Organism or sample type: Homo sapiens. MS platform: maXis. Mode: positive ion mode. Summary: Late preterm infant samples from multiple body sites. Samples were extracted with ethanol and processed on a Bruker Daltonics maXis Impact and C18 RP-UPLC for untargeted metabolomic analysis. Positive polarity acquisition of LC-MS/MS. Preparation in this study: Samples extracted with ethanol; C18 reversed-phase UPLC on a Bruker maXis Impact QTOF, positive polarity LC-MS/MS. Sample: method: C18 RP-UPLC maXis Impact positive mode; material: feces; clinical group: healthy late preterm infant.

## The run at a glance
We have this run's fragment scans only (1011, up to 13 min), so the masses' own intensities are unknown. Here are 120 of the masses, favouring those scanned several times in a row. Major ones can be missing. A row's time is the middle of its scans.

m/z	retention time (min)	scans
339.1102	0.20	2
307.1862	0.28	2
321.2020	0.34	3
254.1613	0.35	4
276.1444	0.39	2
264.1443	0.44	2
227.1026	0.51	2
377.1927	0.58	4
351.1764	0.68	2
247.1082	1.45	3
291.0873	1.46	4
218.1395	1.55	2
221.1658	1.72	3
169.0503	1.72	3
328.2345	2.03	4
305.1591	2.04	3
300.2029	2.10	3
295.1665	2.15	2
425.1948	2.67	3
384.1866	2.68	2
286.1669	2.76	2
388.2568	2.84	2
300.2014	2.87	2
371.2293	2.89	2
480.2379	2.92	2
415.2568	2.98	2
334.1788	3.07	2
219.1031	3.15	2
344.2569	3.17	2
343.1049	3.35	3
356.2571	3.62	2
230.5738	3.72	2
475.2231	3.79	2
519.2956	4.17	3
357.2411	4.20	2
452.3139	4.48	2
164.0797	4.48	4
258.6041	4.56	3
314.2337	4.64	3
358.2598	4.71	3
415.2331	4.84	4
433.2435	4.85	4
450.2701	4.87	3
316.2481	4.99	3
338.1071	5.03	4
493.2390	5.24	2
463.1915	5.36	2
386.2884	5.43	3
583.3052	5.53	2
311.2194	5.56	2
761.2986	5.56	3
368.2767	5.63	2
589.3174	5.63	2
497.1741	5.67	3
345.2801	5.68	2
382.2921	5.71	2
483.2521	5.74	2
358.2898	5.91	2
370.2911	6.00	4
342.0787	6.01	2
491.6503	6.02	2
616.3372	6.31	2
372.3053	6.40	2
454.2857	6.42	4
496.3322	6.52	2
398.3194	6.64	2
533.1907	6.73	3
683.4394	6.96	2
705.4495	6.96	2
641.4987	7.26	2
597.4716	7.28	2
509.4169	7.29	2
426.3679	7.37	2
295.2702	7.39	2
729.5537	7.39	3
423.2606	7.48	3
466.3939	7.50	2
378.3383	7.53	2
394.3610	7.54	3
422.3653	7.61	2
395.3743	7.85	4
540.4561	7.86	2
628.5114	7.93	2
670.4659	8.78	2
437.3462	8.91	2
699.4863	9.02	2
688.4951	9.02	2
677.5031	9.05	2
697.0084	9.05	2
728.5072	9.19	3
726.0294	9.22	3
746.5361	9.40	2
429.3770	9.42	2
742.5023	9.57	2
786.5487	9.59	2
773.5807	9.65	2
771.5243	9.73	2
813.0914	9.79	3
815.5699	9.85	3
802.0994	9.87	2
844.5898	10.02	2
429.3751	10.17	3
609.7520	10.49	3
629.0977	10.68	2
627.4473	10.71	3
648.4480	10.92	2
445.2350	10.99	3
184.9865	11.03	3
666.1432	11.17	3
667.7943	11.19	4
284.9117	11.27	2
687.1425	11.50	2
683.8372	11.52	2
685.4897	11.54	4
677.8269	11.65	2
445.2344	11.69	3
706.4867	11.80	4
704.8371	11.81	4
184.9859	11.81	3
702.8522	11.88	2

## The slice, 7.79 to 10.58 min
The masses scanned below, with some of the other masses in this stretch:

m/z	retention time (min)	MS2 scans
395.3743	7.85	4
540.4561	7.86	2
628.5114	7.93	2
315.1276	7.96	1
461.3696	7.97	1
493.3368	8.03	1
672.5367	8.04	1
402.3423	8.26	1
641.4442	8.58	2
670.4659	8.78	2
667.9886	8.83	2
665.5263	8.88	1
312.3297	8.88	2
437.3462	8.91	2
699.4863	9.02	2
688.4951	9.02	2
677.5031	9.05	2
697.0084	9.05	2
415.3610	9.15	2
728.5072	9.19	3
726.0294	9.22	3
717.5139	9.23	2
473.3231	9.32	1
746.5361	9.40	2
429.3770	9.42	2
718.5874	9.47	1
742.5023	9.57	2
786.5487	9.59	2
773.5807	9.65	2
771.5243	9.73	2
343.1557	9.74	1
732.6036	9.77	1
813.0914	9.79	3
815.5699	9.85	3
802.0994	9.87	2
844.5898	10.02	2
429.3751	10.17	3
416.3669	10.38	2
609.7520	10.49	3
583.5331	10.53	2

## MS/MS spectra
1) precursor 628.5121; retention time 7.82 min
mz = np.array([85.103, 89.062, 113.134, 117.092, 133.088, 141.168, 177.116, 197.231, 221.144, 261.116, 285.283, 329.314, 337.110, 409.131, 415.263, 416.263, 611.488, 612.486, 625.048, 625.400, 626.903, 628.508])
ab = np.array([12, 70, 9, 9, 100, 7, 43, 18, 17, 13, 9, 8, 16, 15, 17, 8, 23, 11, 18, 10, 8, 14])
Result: Losses from the precursor: NH3 to 611.488. Fragments with one fitting formula: 113.134 C8H17+, 89.062 C4H9O2+, 85.103 C6H13+. Possible markers: 89.062 (polyethylene glycol unit).

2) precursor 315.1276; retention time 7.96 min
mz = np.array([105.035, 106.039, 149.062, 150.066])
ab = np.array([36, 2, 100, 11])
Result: [M+H]+ of C18H18O5; probably Diethylene glycol dibenzoate, O=C(OCCOCCOC(=O)c1ccccc1)c1ccccc1 or a near isomer. (p = 0.89).
Possible structures for C18H18O5 [M+H]+ (probability):
  0.45 Diethylene glycol dibenzoate, O=C(OCCOCCOC(=O)c1ccccc1)c1ccccc1
  0.55 something else
Annotated peaks:
  105.035: C7H5O+
  149.062: C9H9O2+

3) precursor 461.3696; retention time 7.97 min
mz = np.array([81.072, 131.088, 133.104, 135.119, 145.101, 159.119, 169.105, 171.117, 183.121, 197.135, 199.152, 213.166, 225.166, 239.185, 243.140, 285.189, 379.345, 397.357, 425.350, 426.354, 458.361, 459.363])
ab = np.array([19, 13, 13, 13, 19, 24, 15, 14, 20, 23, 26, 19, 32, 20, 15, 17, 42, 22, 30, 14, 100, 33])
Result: Best ion formula, uncertain: C29H49O4+. A better scan would help confirm this. Much of the strong signal is not assigned to this ion.

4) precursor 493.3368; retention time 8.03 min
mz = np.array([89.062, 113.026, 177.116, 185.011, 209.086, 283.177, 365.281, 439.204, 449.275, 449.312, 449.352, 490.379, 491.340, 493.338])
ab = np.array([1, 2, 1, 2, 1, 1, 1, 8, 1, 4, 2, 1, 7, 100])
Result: Best ion formula, uncertain: C29H46N2NaO3+. This ion alone may not settle the call. (p = 0.52).
Annotated peaks:
  283.177: C16H24N2NaO+
  449.275: C26H38N2NaO3+
  449.312: C27H42N2NaO2+
  449.352: C28H46N2NaO+
  493.338: C29H46N2NaO3+ precursor

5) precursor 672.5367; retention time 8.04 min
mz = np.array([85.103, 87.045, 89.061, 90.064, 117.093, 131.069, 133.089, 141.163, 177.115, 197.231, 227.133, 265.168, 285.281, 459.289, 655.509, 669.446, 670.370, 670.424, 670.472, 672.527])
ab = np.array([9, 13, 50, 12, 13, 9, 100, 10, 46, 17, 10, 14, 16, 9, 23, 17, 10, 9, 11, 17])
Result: Best ion formula, uncertain: C34H74NO11+. A better scan would help confirm this. (p = 0.70).
Annotated peaks:
  85.103: C6H13+
  87.045: C4H7O2+
  89.061: C4H9O2+
  117.093: C6H13O2+
  141.163: C10H21+
  265.168: C12H25O6+
  285.281: C18H37O2+
  655.509: C34H71O11+
  672.527: C34H74NO11+ precursor

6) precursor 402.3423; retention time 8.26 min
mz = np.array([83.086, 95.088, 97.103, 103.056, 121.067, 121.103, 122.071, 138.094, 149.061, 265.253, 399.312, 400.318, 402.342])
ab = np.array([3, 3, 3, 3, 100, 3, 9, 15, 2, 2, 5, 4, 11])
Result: Composition C26H44NO2+; not identified further. (p = 1.00).
Annotated peaks:
  121.067: C8H9O+
  402.342: C26H44NO2+ precursor

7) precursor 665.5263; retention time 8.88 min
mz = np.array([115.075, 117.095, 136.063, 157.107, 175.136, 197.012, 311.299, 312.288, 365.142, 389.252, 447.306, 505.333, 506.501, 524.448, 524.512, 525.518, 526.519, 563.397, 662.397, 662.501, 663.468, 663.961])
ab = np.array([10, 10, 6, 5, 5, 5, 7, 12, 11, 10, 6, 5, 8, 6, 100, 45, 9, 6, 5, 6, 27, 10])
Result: Likely formula C35H73N2O7P ([M+H]+, ion C35H74N2O7P+). A better scan would help confirm this. (p = 0.88).
Annotated peaks:
  115.075: C6H11O2+
  136.063: C4H10NO4+
  311.299: C20H39O2+
  312.288: C19H38NO2+
  524.448: C28H63NO5P+

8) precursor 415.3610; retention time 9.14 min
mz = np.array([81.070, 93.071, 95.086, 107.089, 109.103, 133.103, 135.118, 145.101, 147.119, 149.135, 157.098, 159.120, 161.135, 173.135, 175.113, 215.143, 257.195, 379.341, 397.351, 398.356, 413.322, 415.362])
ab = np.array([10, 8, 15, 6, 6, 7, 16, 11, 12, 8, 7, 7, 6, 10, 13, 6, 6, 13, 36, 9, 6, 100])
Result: Likely formula C28H46O2 ([M+H]+, ion C28H47O2+). (p = 0.76).
Possible structures for C28H46O2 [M+H]+ (probability):
  0.21 CC(C)C(C)CCC(C)C1CCC2C3C(C=O)=C4CC(O)CCC4(C)C3CCC12C
  0.06 CCC(CCCC1CCC2C3C(=O)C=C4CC(O)CCC4(C)C3CCC12C)C(C)C
  0.04 CC(CCCC(C)(C)C)C1CCC2C3C(=O)C=C4CC(O)CCC4(C)C3CCC12C
  0.69 something else
Annotated peaks:
  81.070: C6H9+
  93.071: C7H9+
  95.086: C7H11+
  109.103: C8H13+
  133.103: C10H13+
  135.118: C10H15+
  145.101: C11H13+
  147.119: C11H15+
  149.135: C11H17+
  161.135: C12H17+
  173.135: C13H17+
  175.113: C12H15O+
  215.143: C15H19O+
  379.341: C28H43+
  397.351: C28H45O+
  415.362: C28H47O2+ precursor

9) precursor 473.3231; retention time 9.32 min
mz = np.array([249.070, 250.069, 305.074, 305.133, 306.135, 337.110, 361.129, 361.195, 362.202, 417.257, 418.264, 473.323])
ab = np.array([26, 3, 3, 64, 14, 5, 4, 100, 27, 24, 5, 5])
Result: Likely formula C29H45O3P ([M+H]+, ion C29H46O3P+). (p = 0.94). Likely class: Benzene and substituted derivatives.
Possible structures for C29H45O3P [M+H]+ (probability):
  0.25 CC(C)(C)c1ccc(OP(C)(=O)Oc2ccc(C(C)(C)C)cc2C(C)(C)C)c(C(C)(C)C)c1
  0.14 bis(2,4-ditert-butylphenyl) methyl phosphite, COP(Oc1ccc(C(C)(C)C)cc1C(C)(C)C)Oc1ccc(C(C)(C)C)cc1C(C)(C)C
  0.11 Cc1cc(C(C)(C)C)c(OP(O)Oc2ccc(C(C)(C)C)cc2C(C)(C)C)c(C(C)(C)C)c1
  0.50 something else
Annotated peaks:
  305.133: C17H22O3P+
  361.195: C21H30O3P+
  417.257: C25H38O3P+
  473.323: C29H46O3P+ precursor

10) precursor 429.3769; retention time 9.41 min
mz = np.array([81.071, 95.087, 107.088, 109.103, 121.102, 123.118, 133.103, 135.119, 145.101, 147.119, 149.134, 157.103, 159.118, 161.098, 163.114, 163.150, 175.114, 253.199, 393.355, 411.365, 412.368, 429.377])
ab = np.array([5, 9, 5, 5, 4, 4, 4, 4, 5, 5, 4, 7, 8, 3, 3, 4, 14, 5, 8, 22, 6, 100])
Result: Composition C29H49O2+; not identified further. (p = 1.00).
Annotated peaks:
  81.071: C6H9+
  95.087: C7H11+
  107.088: C8H11+
  109.103: C8H13+
  121.102: C9H13+
  123.118: C9H15+
  133.103: C10H13+
  135.119: C10H15+
  145.101: C11H13+
  147.119: C11H15+
  149.134: C11H17+
  157.103: C12H13+
  159.118: C12H15+
  161.098: C11H13O+
  163.114: C11H15O+
  163.150: C12H19+
  175.114: C12H15O+
  393.355: C29H45+
  411.365: C29H47O+
  429.377: C29H49O2+ precursor

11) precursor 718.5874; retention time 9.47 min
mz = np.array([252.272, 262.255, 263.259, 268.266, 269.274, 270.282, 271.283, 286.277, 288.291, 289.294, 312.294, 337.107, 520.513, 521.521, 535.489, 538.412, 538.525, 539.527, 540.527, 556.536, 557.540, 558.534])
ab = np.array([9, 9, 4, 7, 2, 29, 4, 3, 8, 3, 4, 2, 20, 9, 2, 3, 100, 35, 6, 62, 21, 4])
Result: Likely formula C40H79NO9 ([M+H]+, ion C40H80NO9+). (p = 0.96).
Annotated peaks:
  252.272: C17H34N+
  262.255: C18H32N+
  268.266: C17H34NO+
  270.282: C17H36NO+
  288.291: C17H38NO2+
  520.513: C34H66NO2+
  538.525: C34H68NO3+
  556.536: C34H70NO4+

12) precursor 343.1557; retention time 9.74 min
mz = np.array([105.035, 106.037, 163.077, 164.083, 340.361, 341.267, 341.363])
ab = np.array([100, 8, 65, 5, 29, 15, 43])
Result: Di(propylene glycol) dibenzoate, CC(COCC(C)OC(=O)c1ccccc1)OC(=O)c1ccccc1 or a close isomer (C20H22O5, [M+H]+). (p = 0.92).
Possible structures for C20H22O5 [M+H]+ (probability):
  0.48 Di(propylene glycol) dibenzoate, CC(COCC(C)OC(=O)c1ccccc1)OC(=O)c1ccccc1
  0.14 2-(2-benzoyloxypropoxy)propyl benzoate, CC(COC(=O)c1ccccc1)OCC(C)OC(=O)c1ccccc1
  0.07 2-(1-benzoyloxypropan-2-yloxy)propyl benzoate, CC(COC(=O)c1ccccc1)OC(C)COC(=O)c1ccccc1
  0.06 3-(3-benzoyloxypropoxy)propyl benzoate, O=C(OCCCOCCCOC(=O)c1ccccc1)c1ccccc1
  0.25 something else
Annotated peaks:
  105.035: C7H5O+
  163.077: C10H11O2+

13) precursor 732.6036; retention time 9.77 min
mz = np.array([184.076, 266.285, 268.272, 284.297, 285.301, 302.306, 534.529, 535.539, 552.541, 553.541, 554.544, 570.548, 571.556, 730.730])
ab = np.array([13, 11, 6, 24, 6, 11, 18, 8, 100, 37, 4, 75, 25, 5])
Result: Likely formula C41H81NO9 ([M+H]+, ion C41H82NO9+). (p = 0.99).
Annotated peaks:
  184.076: C12H10NO+
  266.285: C18H36N+
  284.297: C18H38NO+
  302.306: C18H40NO2+
  534.529: C35H68NO2+
  552.541: C35H70NO3+
  553.541: C39H69O+
  570.548: C35H72NO4+

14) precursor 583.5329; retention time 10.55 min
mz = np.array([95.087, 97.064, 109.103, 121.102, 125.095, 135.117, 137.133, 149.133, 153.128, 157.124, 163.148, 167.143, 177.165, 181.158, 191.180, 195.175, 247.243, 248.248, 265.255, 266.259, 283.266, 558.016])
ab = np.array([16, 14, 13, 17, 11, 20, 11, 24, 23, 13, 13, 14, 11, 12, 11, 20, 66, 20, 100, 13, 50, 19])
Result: Composition C36H71O5+; not identified further. (p = 0.93). Likely class: Fatty Acyls.
Annotated peaks:
  95.087: C7H11+
  97.064: C6H9O+
  109.103: C8H13+
  121.102: C9H13+
  125.095: C8H13O+
  135.117: C10H15+
  137.133: C10H17+
  149.133: C11H17+
  153.128: C10H17O+
  157.124: C9H17O2+
  163.148: C12H19+
  167.143: C11H19O+
  177.165: C13H21+
  181.158: C12H21O+
  191.180: C14H23+
  195.175: C13H23O+
  247.243: C18H31+
  265.255: C18H33O+
  283.266: C18H35O2+

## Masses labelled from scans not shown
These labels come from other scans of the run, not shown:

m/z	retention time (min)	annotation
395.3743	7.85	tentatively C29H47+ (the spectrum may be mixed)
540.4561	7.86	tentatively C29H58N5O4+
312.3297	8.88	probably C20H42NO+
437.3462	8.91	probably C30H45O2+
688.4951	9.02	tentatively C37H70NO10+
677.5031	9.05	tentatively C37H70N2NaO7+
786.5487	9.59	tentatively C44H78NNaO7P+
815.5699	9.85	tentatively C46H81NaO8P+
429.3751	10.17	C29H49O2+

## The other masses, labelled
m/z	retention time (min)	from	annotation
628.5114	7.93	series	probably a PEG-type polymer or detergent, in a series with steps of C2H4O
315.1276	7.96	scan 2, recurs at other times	likely Diethylene glycol dibenzoate or an isomer, C18H18O5 [M+H]+, usually a lab contaminant (perhaps background, or a peak's tail)
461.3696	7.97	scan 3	tentatively C29H49O4+ (the spectrum may be mixed)
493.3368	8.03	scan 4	tentatively C29H46N2NaO3+
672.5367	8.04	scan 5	tentatively C34H74NO11+, in a PEG-type series, so probably a contaminant
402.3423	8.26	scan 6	C26H44NO2+
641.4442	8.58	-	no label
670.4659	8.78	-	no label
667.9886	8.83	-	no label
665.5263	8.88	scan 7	probably C35H73N2O7P [M+H]+
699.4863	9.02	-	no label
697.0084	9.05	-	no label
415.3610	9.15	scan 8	probably C28H46O2 [M+H]+
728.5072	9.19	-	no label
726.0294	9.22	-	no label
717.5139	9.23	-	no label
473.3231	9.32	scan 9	probably C29H45O3P [M+H]+
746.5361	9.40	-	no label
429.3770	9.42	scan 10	C29H49O2+
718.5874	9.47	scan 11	probably C40H79NO9 [M+H]+
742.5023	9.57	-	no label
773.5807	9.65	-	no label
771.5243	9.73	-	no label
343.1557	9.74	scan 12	Di(propylene glycol) dibenzoate or an isomer, C20H22O5 [M+H]+, usually a lab contaminant
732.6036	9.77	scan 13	probably C41H81NO9 [M+H]+
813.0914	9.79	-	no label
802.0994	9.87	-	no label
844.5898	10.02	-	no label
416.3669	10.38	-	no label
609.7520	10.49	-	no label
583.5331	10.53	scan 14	C36H71O5+